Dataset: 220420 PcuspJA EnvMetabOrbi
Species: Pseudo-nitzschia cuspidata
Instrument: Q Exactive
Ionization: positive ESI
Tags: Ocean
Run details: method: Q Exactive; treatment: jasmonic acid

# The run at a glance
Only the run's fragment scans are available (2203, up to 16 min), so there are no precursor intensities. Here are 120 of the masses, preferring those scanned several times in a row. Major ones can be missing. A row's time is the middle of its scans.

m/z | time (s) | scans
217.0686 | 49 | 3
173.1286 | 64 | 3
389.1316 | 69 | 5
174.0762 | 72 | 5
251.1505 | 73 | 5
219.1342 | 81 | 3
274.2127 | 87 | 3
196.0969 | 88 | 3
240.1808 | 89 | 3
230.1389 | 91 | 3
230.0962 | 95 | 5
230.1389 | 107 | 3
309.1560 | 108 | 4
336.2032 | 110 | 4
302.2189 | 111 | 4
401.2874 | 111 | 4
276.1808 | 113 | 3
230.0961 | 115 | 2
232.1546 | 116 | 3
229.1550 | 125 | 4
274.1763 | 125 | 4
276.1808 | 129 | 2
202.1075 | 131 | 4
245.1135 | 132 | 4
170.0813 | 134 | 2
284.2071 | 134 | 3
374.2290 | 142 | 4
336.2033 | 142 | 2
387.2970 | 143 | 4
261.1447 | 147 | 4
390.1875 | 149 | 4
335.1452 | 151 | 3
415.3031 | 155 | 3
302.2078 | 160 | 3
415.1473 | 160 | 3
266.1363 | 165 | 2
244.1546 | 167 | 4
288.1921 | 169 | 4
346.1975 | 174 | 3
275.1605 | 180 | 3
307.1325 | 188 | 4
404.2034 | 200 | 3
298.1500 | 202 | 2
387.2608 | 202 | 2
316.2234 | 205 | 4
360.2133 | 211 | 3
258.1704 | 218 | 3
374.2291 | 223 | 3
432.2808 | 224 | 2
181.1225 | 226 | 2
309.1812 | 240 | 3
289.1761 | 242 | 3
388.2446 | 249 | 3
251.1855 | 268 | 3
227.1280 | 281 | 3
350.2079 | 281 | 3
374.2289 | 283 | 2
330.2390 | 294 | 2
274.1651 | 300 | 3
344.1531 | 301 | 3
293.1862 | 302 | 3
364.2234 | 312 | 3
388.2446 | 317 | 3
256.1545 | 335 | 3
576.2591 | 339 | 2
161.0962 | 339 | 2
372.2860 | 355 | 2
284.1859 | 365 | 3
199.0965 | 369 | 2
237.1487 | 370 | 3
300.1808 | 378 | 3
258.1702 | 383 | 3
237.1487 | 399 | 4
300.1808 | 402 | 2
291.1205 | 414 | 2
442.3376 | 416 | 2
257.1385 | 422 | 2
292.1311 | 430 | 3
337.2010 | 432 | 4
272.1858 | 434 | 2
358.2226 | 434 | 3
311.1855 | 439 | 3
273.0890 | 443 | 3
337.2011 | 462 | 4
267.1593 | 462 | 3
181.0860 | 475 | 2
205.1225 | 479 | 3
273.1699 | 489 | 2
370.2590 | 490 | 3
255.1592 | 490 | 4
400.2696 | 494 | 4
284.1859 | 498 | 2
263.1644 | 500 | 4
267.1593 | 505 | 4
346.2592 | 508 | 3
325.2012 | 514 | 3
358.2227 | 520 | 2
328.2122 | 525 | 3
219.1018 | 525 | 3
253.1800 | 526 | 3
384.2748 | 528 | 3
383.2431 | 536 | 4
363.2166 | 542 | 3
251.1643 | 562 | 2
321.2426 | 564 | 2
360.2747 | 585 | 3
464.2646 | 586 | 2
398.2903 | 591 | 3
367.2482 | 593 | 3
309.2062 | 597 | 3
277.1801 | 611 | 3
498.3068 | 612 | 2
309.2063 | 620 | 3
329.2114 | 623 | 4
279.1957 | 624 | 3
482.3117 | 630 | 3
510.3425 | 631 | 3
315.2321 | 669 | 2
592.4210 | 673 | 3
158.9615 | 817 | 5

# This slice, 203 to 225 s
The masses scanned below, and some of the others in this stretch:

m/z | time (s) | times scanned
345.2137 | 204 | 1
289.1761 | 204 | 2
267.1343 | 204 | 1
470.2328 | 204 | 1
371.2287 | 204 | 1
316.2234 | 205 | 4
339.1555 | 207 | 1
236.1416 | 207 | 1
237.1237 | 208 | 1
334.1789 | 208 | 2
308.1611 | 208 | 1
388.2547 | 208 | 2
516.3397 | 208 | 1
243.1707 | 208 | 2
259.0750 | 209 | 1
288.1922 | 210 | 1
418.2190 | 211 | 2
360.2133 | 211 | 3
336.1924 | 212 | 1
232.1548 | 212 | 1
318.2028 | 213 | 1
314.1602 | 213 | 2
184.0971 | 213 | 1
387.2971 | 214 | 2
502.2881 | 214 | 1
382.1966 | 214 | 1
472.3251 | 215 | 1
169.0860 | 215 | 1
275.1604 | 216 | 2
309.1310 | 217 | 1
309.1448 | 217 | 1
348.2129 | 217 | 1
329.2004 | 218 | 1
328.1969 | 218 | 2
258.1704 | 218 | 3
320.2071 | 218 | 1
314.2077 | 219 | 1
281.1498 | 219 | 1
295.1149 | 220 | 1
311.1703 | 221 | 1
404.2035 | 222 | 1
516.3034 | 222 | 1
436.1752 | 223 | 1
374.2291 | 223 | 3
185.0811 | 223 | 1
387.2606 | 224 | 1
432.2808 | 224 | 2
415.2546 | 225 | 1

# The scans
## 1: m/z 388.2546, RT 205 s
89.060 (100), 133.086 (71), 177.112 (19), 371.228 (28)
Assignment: Best structure, with high confidence: Octaethylene glycol, OCCOCCOCCOCCOCCOCCOCCOCCO (C16H34O9, [M+NH4]+). Confidence 0.91. Class: Organooxygen compounds.
Peak formulas, by exact mass: 89.060 C4H9O2+ (piece *CCOCCO); 177.112 C8H17O4+ (piece *CCOCCOCCOCCO); 371.228 C16H35O9+ (NH3 lost)
Candidates for C16H34O9 [M+NH4]+, with the chance of each: Octaethylene glycol, OCCOCCOCCOCCOCCOCCOCCOCCO (0.91); something else (0.09)

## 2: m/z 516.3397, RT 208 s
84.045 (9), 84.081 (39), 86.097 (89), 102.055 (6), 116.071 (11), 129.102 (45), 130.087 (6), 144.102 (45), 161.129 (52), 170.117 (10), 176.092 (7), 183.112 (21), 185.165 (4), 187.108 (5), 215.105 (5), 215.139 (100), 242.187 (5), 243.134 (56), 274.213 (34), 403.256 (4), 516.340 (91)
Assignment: Ion C24H46N5O7+, likely [M+H]+ of C24H45N5O7; structure open. Confidence 0.98.
Peak formulas, by exact mass: 84.045 C4H6NO+; 84.081 C5H10N+; 86.097 C5H12N+; 102.055 C4H8NO2+; 116.071 C5H10NO2+; 129.102 C6H13N2O+; 130.087 C6H12NO2+; 144.102 C7H14NO2+; 161.129 C7H17N2O2+; 170.117 C9H16NO2+; 176.092 C7H14NO4+; 183.112 C7H13N5O+•; 185.165 C10H21N2O+; 187.108 C8H15N2O3+; 215.139 C10H19N2O3+; 242.187 C12H24N3O2+; 243.134 C11H19N2O4+; 274.213 C13H28N3O3+; 403.256 C18H35N4O6+ (C6H11NO lost); 516.340 C24H46N5O7+ precursor

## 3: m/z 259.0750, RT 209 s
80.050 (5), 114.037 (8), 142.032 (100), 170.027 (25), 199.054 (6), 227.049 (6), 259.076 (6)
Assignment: Ion C10H15N2O4S+, likely [M+H]+ of C10H14N2O4S; structure open. Confidence 0.98. Class: Carboxylic acids and derivatives.
Peak formulas, by exact mass: 80.050 C5H6N+ (C5H9NO4S lost); 114.037 C5H8NS+ (C5H7NO4 lost); 142.032 C6H8NOS+ (C4H7NO3 lost); 170.027 C7H8NO2S+ (C3H7NO2 lost); 199.054 C8H11N2O2S+ (C2H4O2 lost); 227.049 C9H11N2O3S+ (CH4O lost); 259.076 C10H15N2O4S+ precursor

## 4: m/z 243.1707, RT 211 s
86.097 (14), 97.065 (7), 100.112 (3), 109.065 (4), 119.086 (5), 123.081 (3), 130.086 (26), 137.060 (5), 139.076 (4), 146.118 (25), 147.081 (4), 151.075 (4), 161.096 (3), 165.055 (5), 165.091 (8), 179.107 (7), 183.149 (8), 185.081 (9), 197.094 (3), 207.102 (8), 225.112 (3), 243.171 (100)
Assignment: Ion C12H23N2O3+, likely [M+H]+ of C12H22N2O3; structure open. A better scan would help confirm this. Confidence 0.86.
Peak formulas, by exact mass: 86.097 C5H12N+ (C7H11NO3 lost); 97.065 C6H9O+ (C6H14N2O2 lost); 100.112 C6H14N+ (C6H9NO3 lost); 109.065 C7H9O+ (C5H14N2O2 lost); 119.086 C9H11+; 130.086 C6H12NO2+ (C6H11NO lost); 139.076 C8H11O2+ (C4H12N2O lost); 146.118 C7H16NO2+ (C5H7NO lost); 147.081 C10H11O+; 151.075 C9H11O2+; 161.096 C11H13O+; 165.091 C10H13O2+; 179.107 C11H15O2+; 183.149 C10H19N2O+ (C2H4O2 lost); 243.171 C12H23N2O3+ precursor

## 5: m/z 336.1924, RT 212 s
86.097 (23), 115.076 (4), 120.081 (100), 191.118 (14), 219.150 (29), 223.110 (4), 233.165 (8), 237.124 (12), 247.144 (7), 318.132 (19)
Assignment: [M+H]+ of C17H25N3O4; a weak lead is Ala-Val-Phe, CC(N)C(=O)NC(C(=O)NC(Cc1ccccc1)C(=O)O)C(C)C or something close to it. Confidence 0.50.
Peak formulas, by exact mass: 86.097 C5H12N+; 115.076 C6H11O2+; 120.081 C8H10N+; 191.118 C11H15N2O+ (C6H11NO3 lost); 219.150 C13H19N2O+ (C4H7NO3 lost); 233.165 C14H21N2O+ (C3H5NO3 lost); 237.124 C12H17N2O3+ (C5H9NO lost); 247.144 C14H19N2O2+ (C3H7NO2 lost)

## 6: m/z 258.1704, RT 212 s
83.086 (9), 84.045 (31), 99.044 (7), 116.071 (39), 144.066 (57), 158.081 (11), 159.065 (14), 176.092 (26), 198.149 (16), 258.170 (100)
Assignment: Composition C13H24NO4+; not identified further. Confidence 0.99. Class: Carboxylic acids and derivatives.
Peak formulas, by exact mass: 83.086 C6H11+ (C7H13NO4 lost); 84.045 C4H6NO+ (C9H18O3 lost); 99.044 C5H7O2+ (C8H17NO2 lost); 116.071 C5H10NO2+ (C8H14O2 lost); 144.066 C6H10NO3+ (C7H14O lost); 158.081 C7H12NO3+ (C6H12O lost); 159.065 C7H11O4+ (C6H13N lost); 176.092 C7H14NO4+ (C6H10 lost); 198.149 C11H20NO2+ (C2H4O2 lost); 258.170 C13H24NO4+ precursor

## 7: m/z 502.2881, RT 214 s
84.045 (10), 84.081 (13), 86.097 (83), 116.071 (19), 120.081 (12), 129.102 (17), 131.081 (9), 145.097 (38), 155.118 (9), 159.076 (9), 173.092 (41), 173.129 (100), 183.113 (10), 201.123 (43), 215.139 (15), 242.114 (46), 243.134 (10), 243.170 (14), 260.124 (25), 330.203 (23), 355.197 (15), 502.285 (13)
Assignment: Ion C22H40N5O8+, likely [M+H]+ of C22H39N5O8; structure open. Confidence 0.82.
Peak formulas, by exact mass: 84.045 C4H6NO+; 84.081 C5H10N+; 86.097 C5H12N+; 116.071 C5H10NO2+; 120.081 C8H10N+; 129.102 C6H13N2O+; 131.081 C5H11N2O2+; 145.097 C6H13N2O2+; 155.118 C8H15N2O+; 159.076 C6H11N2O3+; 173.092 C7H13N2O3+; 173.129 C8H17N2O2+; 183.113 C9H15N2O2+; 201.123 C9H17N2O3+; 215.139 C10H19N2O3+; 242.114 C10H16N3O4+; 243.134 C11H19N2O4+; 243.170 C12H23N2O3+; 260.124 C10H18N3O5+; 330.203 C15H28N3O5+ (C7H12N2O3 lost); 502.285 C22H40N5O8+ precursor

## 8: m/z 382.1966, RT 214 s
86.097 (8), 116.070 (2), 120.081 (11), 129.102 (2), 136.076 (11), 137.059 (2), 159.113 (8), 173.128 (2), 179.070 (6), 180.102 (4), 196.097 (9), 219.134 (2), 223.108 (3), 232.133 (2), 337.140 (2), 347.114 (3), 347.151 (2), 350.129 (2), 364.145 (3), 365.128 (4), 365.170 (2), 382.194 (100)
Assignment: Precursor loses NH3 to 365.170. Tentative formulas, best first: C18H28N3O6+ 0.78. If right, neutral C18H27N3O6, [M+H]+. If C18H28N3O6+: fragments: 365.170 C18H25N2O6+, 337.140 C16H21N2O6+, 232.133 C14H18NO2+, 223.108 C11H15N2O3+, 219.134 C9H19N2O4+, 196.097 C10H14NO3+, 180.102 C10H14NO2+, 179.070 C10H11O3+, 173.128 C8H17N2O2+, 159.113 C7H15N2O2+, 137.059 C8H9O2+, 136.076 C8H10NO+, 129.102 C6H13N2O+, 120.081 C8H10N+, 116.070 C5H10NO2+, 86.097 C5H12N+.

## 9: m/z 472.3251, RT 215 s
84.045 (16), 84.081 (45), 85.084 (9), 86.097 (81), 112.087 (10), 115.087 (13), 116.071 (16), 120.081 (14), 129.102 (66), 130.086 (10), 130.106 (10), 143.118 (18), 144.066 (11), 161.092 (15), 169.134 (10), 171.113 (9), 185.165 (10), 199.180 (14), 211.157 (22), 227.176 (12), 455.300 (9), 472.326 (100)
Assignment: By mass alone: 171.113 C8H15N2O2+, 169.134 C9H17N2O+, 161.092 C6H13N2O3+, 144.066 C6H10NO3+, 143.118 C7H15N2O+, 130.086 C6H12NO2+, 129.102 C6H13N2O+, 120.081 C8H10N+, 116.071 C5H10NO2+, 115.087 C5H11N2O+, 112.087 C5H10N3+, 86.097 C5H12N+, 84.081 C5H10N+, 84.045 C4H6NO+. Commonly read as 120.081 (phenylalanine immonium), 86.097 (leucine or isoleucine immonium), 84.081 (lysine or pipecolate immonium), though other structures fit.

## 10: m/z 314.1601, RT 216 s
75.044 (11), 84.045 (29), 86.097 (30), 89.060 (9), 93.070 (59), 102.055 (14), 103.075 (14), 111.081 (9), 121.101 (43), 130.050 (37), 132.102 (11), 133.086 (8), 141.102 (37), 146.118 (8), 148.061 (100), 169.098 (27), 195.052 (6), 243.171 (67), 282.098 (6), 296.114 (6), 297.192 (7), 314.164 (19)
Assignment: Likely CC(=CCNC(CCC(=O)O)C(=O)O)CCC=C(C)C(=O)O (C15H23NO6, [M+H]+). Confidence 0.75. Class: Carboxylic acids and derivatives.
Peak formulas, by exact mass: 75.044 C3H7O2+; 84.045 C4H6NO+; 86.097 C5H12N+; 89.060 C4H9O2+; 93.070 C7H9+; 102.055 C4H8NO2+; 103.075 C5H11O2+; 111.081 C7H11O+; 130.050 C5H8NO3+ (C10H16O3 lost); 132.102 C6H14NO2+ (C9H10O4 lost); 146.118 C7H16NO2+ (C8H8O4 lost); 148.061 C5H10NO4+ (piece *NC(CCC(=O)O)C(=O)O)
Candidates for C15H23NO6 [M+H]+, with the chance of each: CC(=CCNC(CCC(=O)O)C(=O)O)CCC=C(C)C(=O)O (0.75); something else (0.25)

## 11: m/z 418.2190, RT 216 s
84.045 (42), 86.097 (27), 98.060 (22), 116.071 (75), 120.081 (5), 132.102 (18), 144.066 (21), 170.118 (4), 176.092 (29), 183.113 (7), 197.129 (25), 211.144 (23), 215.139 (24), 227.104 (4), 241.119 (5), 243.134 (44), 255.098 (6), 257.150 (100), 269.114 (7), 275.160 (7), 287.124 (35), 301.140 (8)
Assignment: Ion C18H32N3O8+, likely [M+H]+ of C18H31N3O8; structure open. Confidence 0.97.
Peak formulas, by exact mass: 84.045 C4H6NO+; 86.097 C5H12N+; 98.060 C5H8NO+; 116.071 C5H10NO2+; 120.081 C8H10N+; 132.102 C6H14NO2+; 144.066 C6H10NO3+; 170.118 C9H16NO2+; 176.092 C7H14NO4+; 183.113 C9H15N2O2+; 197.129 C10H17N2O2+; 211.144 C11H19N2O2+; 215.139 C10H19N2O3+; 241.119 C11H17N2O4+ (C7H15NO4 lost); 243.134 C11H19N2O4+ (C7H13NO4 lost); 255.098 C11H15N2O5+ (C7H17NO3 lost); 257.150 C12H21N2O4+ (C6H11NO4 lost); 269.114 C12H17N2O5+ (C6H15NO3 lost); 275.160 C12H23N2O5+ (C6H9NO3 lost); 287.124 C12H19N2O6+ (C6H13NO2 lost); 301.140 C13H21N2O6+ (C5H11NO2 lost)

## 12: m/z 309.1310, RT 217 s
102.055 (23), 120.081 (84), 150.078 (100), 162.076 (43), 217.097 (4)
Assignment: Tentative formulas, best first: C12H17N6O4+ 0.62. If right, neutral C12H16N6O4, [M+H]+. If C12H17N6O4+: assigned product ions: 162.076 C6H12NO4+, 150.078 C6H8N5+, 120.081 C8H10N+, 102.055 C4H8NO2+.

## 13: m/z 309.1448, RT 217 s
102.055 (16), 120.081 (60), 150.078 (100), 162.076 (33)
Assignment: Tentative composition C15H21N2O5+. Confidence 0.55.
Peak formulas, by exact mass: 102.055 C4H8NO2+; 120.081 C8H10N+ (C7H11NO5 lost); 162.076 C6H12NO4+ (C9H9NO lost)
Candidates for C15H20N2O5 [M+H]+, with the chance of each: NC(Cc1ccccc1)C(=O)NC(CCCC(=O)O)C(=O)O (in silico) (0.10); something else (0.90)

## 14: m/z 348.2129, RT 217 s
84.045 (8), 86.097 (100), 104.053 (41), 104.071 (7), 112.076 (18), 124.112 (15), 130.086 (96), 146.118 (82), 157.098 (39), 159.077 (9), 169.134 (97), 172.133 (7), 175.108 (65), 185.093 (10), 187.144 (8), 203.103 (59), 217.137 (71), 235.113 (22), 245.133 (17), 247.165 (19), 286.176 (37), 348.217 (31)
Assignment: Tentative composition C15H30N3O6+. Confidence 0.57.
Peak formulas, by exact mass: 84.045 C4H6NO+; 86.097 C5H12N+; 104.071 C4H10NO2+; 112.076 C6H10NO+; 124.112 C8H14N+; 130.086 C6H12NO2+; 146.118 C7H16NO2+; 157.098 C7H13N2O2+ (C8H17NO4 lost); 159.077 C6H11N2O3+ (C9H19NO3 lost); 169.134 C9H17N2O+ (C6H13NO5 lost); 172.133 C9H18NO2+ (C6H12N2O4 lost); 175.108 C7H15N2O3+ (C8H15NO3 lost); 185.093 C8H13N2O3+ (C7H17NO3 lost); 187.144 C9H19N2O2+ (C6H11NO4 lost); 203.103 C8H15N2O4+ (C7H15NO2 lost); 247.165 C11H23N2O4+ (C4H7NO2 lost); 286.176 C13H24N3O4+ (C2H6O2 lost); 348.217 C15H30N3O6+ precursor

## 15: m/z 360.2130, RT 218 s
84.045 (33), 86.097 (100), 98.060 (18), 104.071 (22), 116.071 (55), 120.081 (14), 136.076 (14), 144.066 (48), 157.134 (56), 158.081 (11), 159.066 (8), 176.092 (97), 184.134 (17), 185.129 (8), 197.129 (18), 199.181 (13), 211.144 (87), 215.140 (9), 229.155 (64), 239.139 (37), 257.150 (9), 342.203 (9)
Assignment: Ion C16H30N3O6+, likely [M+H]+ of C16H29N3O6; structure open. Confidence 0.93.
Peak formulas, by exact mass: 84.045 C4H6NO+; 86.097 C5H12N+; 98.060 C5H8NO+; 104.071 C4H10NO2+; 116.071 C5H10NO2+; 120.081 C8H10N+; 136.076 C8H10NO+; 144.066 C6H10NO3+; 157.134 C8H17N2O+; 158.081 C7H12NO3+; 159.066 C7H11O4+; 176.092 C7H14NO4+ (C9H16N2O2 lost); 184.134 C10H18NO2+ (C6H12N2O4 lost); 185.129 C9H17N2O2+ (C7H13NO4 lost); 197.129 C10H17N2O2+ (C6H13NO4 lost); 199.181 C11H23N2O+ (C5H7NO5 lost); 211.144 C11H19N2O2+ (C5H11NO4 lost); 215.140 C10H19N2O3+ (C6H11NO3 lost); 229.155 C11H21N2O3+ (C5H9NO3 lost); 239.139 C12H19N2O3+ (C4H11NO3 lost); 257.150 C12H21N2O4+ (C4H9NO2 lost); 342.203 C16H28N3O5+ (H2O lost)

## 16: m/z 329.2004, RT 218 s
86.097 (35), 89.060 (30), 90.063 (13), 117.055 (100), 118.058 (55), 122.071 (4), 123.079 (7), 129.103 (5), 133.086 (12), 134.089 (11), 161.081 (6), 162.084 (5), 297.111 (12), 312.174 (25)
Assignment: Precursor loses NH3 to 312.174. By mass alone: 117.055 C5H9O3+, 89.060 C4H9O2+, 86.097 C5H12N+. Commonly read as 89.060 (polyethylene glycol unit), 86.097 (leucine or isoleucine immonium), though other structures fit.

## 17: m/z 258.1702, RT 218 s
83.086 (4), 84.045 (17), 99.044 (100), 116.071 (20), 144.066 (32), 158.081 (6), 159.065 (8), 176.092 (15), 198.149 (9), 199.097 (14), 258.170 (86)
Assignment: Composition C13H24NO4+; not identified further. Confidence 0.99. Class: Carboxylic acids and derivatives.
Peak formulas, by exact mass: 83.086 C6H11+ (C7H13NO4 lost); 84.045 C4H6NO+ (C9H18O3 lost); 99.044 C5H7O2+ (C8H17NO2 lost); 116.071 C5H10NO2+ (C8H14O2 lost); 144.066 C6H10NO3+ (C7H14O lost); 158.081 C7H12NO3+ (C6H12O lost); 159.065 C7H11O4+ (C6H13N lost); 176.092 C7H14NO4+ (C6H10 lost); 198.149 C11H20NO2+ (C2H4O2 lost); 199.097 C10H15O4+ (C3H9N lost); 258.170 C13H24NO4+ precursor

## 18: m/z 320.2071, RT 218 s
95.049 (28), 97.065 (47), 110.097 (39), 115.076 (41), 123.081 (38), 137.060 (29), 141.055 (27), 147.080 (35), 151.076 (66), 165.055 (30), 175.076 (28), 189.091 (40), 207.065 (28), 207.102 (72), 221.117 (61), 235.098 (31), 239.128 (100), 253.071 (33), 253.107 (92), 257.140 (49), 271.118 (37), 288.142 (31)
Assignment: Tentative composition C15H30NO6+. Another ion of the same compound would help confirm this. Confidence 0.71.
Peak formulas, by exact mass: 95.049 C6H7O+; 97.065 C6H9O+; 110.097 C7H12N+; 115.076 C6H11O2+; 137.060 C8H9O2+; 141.055 C7H9O3+; 147.080 C10H11O+; 151.076 C9H11O2+; 165.055 C9H9O3+; 175.076 C11H11O2+; 189.091 C12H13O2+; 207.102 C12H15O3+; 221.117 C13H17O3+; 239.128 C13H19O4+

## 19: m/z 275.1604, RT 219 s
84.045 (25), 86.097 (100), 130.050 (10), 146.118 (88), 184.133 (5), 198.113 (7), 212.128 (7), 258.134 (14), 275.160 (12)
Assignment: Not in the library, but it fragments like gamma-Glutamylleucine (CC(C)CC(NC(=O)CCC(N)C(=O)O)C(=O)O) offset by +14.0157 = +CH2. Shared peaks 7, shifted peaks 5. Formula C12H22N2O5, [M+H]+. Likely change: one more CH2 (methylated form or homolog).
Peak formulas, by exact mass: 84.045 C4H6NO+ (C8H17NO4 lost); 86.097 C5H12N+ (C7H11NO5 lost); 130.050 C5H8NO3+ (C7H15NO2 lost); 146.118 C7H16NO2+ (C5H7NO3 lost); 184.133 C10H18NO2+ (C2H5NO3 lost); 198.113 C10H16NO3+ (C2H7NO2 lost); 212.128 C11H18NO3+ (CH5NO2 lost); 258.134 C12H20NO5+ (NH3 lost); 275.160 C12H23N2O5+ precursor

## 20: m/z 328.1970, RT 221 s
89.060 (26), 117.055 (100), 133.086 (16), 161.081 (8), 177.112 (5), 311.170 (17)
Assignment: Likely COC(=O)COCCOCCOCCOCCOCCO (C13H26O8, [M+NH4]+). Confidence 0.73. Class: Carboxylic acids and derivatives.
Peak formulas, by exact mass: 89.060 C4H9O2+ (piece *CCOCCO); 117.055 C5H9O3+; 161.081 C7H13O4+; 177.112 C8H17O4+ (piece *CCOCCOCCOCCO); 311.170 C13H27O8+ (NH3 lost)
Candidates for C13H26O8 [M+NH4]+, with the chance of each: COC(=O)COCCOCCOCCOCCOCCO (0.73); something else (0.27)

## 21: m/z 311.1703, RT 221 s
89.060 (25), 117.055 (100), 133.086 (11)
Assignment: Elutes with scan 20, and the two masses fit one molecule, C13H26O8, as [M+NH4]+ there and [M+H]+ here. Tentatively COC(=O)COCCOCCOCCOCCOCCO (C13H26O8, [M+H]+). Confidence 0.62. Class: Carboxylic acids and derivatives.
Peak formulas, by exact mass: 89.060 C4H9O2+; 117.055 C5H9O3+ (C8H18O5 lost)
Candidates for C13H26O8 [M+H]+, with the chance of each: COC(=O)COCCOCCOCCOCCOCCO (0.62); something else (0.38)

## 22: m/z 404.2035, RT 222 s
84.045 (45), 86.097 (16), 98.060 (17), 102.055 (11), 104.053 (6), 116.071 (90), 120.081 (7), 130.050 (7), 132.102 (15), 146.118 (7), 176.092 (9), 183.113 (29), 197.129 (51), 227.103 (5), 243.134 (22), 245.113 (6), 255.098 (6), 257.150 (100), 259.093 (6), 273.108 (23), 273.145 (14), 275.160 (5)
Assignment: Ion C17H30N3O8+, likely [M+H]+ of C17H29N3O8; structure open. Confidence 0.98.
Peak formulas, by exact mass: 84.045 C4H6NO+; 86.097 C5H12N+; 98.060 C5H8NO+; 102.055 C4H8NO2+; 116.071 C5H10NO2+; 120.081 C8H10N+; 130.050 C5H8NO3+; 132.102 C6H14NO2+; 146.118 C7H16NO2+; 176.092 C7H14NO4+; 183.113 C9H15N2O2+; 197.129 C10H17N2O2+; 227.103 C10H15N2O4+ (C7H15NO4 lost); 243.134 C11H19N2O4+ (C6H11NO4 lost); 245.113 C10H17N2O5+ (C7H13NO3 lost); 255.098 C11H15N2O5+ (C6H15NO3 lost); 257.150 C12H21N2O4+ (C5H9NO4 lost); 259.093 C10H15N2O6+ (C7H15NO2 lost); 273.108 C11H17N2O6+ (C6H13NO2 lost); 273.145 C12H21N2O5+ (C5H9NO3 lost); 275.160 C12H23N2O5+ (C5H7NO3 lost)

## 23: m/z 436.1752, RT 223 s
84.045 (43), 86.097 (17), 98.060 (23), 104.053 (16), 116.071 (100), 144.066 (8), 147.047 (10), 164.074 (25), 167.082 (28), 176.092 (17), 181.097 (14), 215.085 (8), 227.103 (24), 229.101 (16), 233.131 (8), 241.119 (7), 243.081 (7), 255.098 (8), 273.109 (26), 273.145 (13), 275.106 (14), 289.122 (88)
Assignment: Tentative composition C17H30N3O8S+. Confidence 0.57.
Peak formulas, by exact mass: 84.045 C4H6NO+; 86.097 C5H12N+; 98.060 C5H8NO+; 104.053 C4H10NS+; 116.071 C5H10NO2+; 144.066 C6H10NO3+; 147.047 C6H11O2S+; 164.074 C6H14NO2S+; 167.082 C8H11N2O2+; 176.092 C7H14NO4+; 181.097 C9H13N2O2+; 227.103 C10H15N2O4+; 229.101 C10H17N2O2S+; 233.131 C10H21N2O2S+; 241.119 C11H17N2O4+ (C6H13NO4S lost); 243.081 C10H15N2O3S+ (C7H15NO5 lost); 255.098 C11H15N2O5+ (C6H15NO3S lost); 273.109 C11H17N2O6+ (C6H13NO2S lost); 273.145 C12H21N2O5+ (C5H9NO3S lost); 275.106 C11H19N2O4S+ (C6H11NO4 lost); 289.122 C12H21N2O4S+ (C5H9NO4 lost)

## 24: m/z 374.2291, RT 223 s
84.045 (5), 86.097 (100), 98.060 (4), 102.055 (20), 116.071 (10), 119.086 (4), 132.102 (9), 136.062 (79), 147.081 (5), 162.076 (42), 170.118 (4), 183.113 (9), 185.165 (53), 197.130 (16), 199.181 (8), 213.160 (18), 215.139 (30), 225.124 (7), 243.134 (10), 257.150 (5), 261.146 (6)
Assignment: Ion C17H32N3O6+, likely [M+H]+ of C17H31N3O6; structure open. Confidence 0.97.
Peak formulas, by exact mass: 84.045 C4H6NO+; 86.097 C5H12N+; 98.060 C5H8NO+; 102.055 C4H8NO2+; 116.071 C5H10NO2+; 119.086 C9H11+; 132.102 C6H14NO2+; 147.081 C10H11O+; 162.076 C6H12NO4+; 170.118 C9H16NO2+; 183.113 C9H15N2O2+ (C8H17NO4 lost); 185.165 C10H21N2O+ (C7H11NO5 lost); 197.130 C10H17N2O2+ (C7H15NO4 lost); 199.181 C11H23N2O+ (C6H9NO5 lost); 213.160 C11H21N2O2+ (C6H11NO4 lost); 215.139 C10H19N2O3+ (C7H13NO3 lost); 225.124 C11H17N2O3+ (C6H15NO3 lost); 243.134 C11H19N2O4+ (C6H13NO2 lost); 257.150 C12H21N2O4+ (C5H11NO2 lost); 261.146 C11H21N2O5+ (C6H11NO lost)

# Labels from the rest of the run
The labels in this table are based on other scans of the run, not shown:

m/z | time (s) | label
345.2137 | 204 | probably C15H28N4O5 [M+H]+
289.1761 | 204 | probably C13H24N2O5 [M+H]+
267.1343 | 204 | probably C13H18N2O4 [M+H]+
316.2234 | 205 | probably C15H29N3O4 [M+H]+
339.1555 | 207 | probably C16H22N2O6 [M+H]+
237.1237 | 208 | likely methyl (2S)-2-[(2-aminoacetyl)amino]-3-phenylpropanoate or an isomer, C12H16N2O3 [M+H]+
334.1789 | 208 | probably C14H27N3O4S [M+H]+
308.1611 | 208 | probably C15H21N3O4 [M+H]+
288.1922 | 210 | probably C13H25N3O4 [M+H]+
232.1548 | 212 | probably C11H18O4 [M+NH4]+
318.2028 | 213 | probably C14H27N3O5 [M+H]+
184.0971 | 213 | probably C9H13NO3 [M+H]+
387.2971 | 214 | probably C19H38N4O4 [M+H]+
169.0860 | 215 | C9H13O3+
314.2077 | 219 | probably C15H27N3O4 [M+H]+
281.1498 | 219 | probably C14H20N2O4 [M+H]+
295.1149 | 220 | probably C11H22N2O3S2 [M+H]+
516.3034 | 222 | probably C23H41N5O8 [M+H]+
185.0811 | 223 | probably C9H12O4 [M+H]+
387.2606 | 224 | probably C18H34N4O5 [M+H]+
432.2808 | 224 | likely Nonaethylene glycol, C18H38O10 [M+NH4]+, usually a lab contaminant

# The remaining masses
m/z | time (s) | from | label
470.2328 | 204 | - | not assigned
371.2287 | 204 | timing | probably [M+H]+ of the molecule that gives 388.2547 (Octaethylene glycol), usually a lab contaminant
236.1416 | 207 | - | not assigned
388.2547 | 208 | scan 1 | Octaethylene glycol, C16H34O9 [M+NH4]+, usually a lab contaminant
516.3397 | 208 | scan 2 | probably C24H45N5O7 [M+H]+
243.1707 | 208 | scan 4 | probably C12H22N2O3 [M+H]+
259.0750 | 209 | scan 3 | probably C10H14N2O4S [M+H]+
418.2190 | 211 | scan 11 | probably C18H31N3O8 [M+H]+
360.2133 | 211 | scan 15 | probably C16H29N3O6 [M+H]+
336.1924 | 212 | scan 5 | tentatively Ala-Val-Phe or an isomer, C17H25N3O4 [M+H]+
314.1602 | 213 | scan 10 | likely CC(=CCNC(CCC(=O)O)C(=O)O)CCC=C(C)C(=O)O, C15H23NO6 [M+H]+
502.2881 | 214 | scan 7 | probably C22H39N5O8 [M+H]+
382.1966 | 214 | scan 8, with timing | probably [M+Na]+ of the molecule that gives 360.2133 (C16H29N3O6)
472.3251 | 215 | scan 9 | not assigned
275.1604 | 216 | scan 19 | probably C12H22N2O5 [M+H]+
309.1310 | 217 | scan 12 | not assigned
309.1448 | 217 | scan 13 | tentatively C15H21N2O5+
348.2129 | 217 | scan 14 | tentatively C15H30N3O6+
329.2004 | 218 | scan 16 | not assigned
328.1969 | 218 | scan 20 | likely COC(=O)COCCOCCOCCOCCOCCO, C13H26O8 [M+NH4]+, usually a lab contaminant
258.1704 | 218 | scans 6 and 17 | C13H24NO4+
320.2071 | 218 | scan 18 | tentatively C15H30NO6+
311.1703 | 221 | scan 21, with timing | probably [M+H]+ of the molecule that gives 328.1969 (likely COC(=O)COCCOCCOCCOCCOCCO), usually a lab contaminant
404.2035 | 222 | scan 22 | probably C17H29N3O8 [M+H]+
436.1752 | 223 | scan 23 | tentatively C17H30N3O8S+
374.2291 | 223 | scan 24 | probably C17H31N3O6 [M+H]+
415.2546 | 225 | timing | probably [M+H]+ of the molecule that gives 432.2808 (likely Nonaethylene glycol), usually a lab contaminant

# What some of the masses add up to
- At 208 s, 2 masses probably come from one molecule, Octaethylene glycol (C16H34O9), usually a lab contaminant: 388.2547 [M+NH4]+ and 371.2287 [M+H]+.
- At 211 s, 2 masses probably come from one molecule, C16H29N3O6: 360.2133 [M+H]+ and 382.1966 [M+Na]+.
- At 218 s, 2 masses probably come from one molecule, likely COC(=O)COCCOCCOCCOCCOCCO (C13H26O8), usually a lab contaminant: 328.1969 [M+NH4]+ and 311.1703 [M+H]+.
- At 224 s, 2 masses probably come from one molecule, likely Nonaethylene glycol (C18H38O10), usually a lab contaminant: 432.2808 [M+NH4]+ and 415.2546 [M+H]+.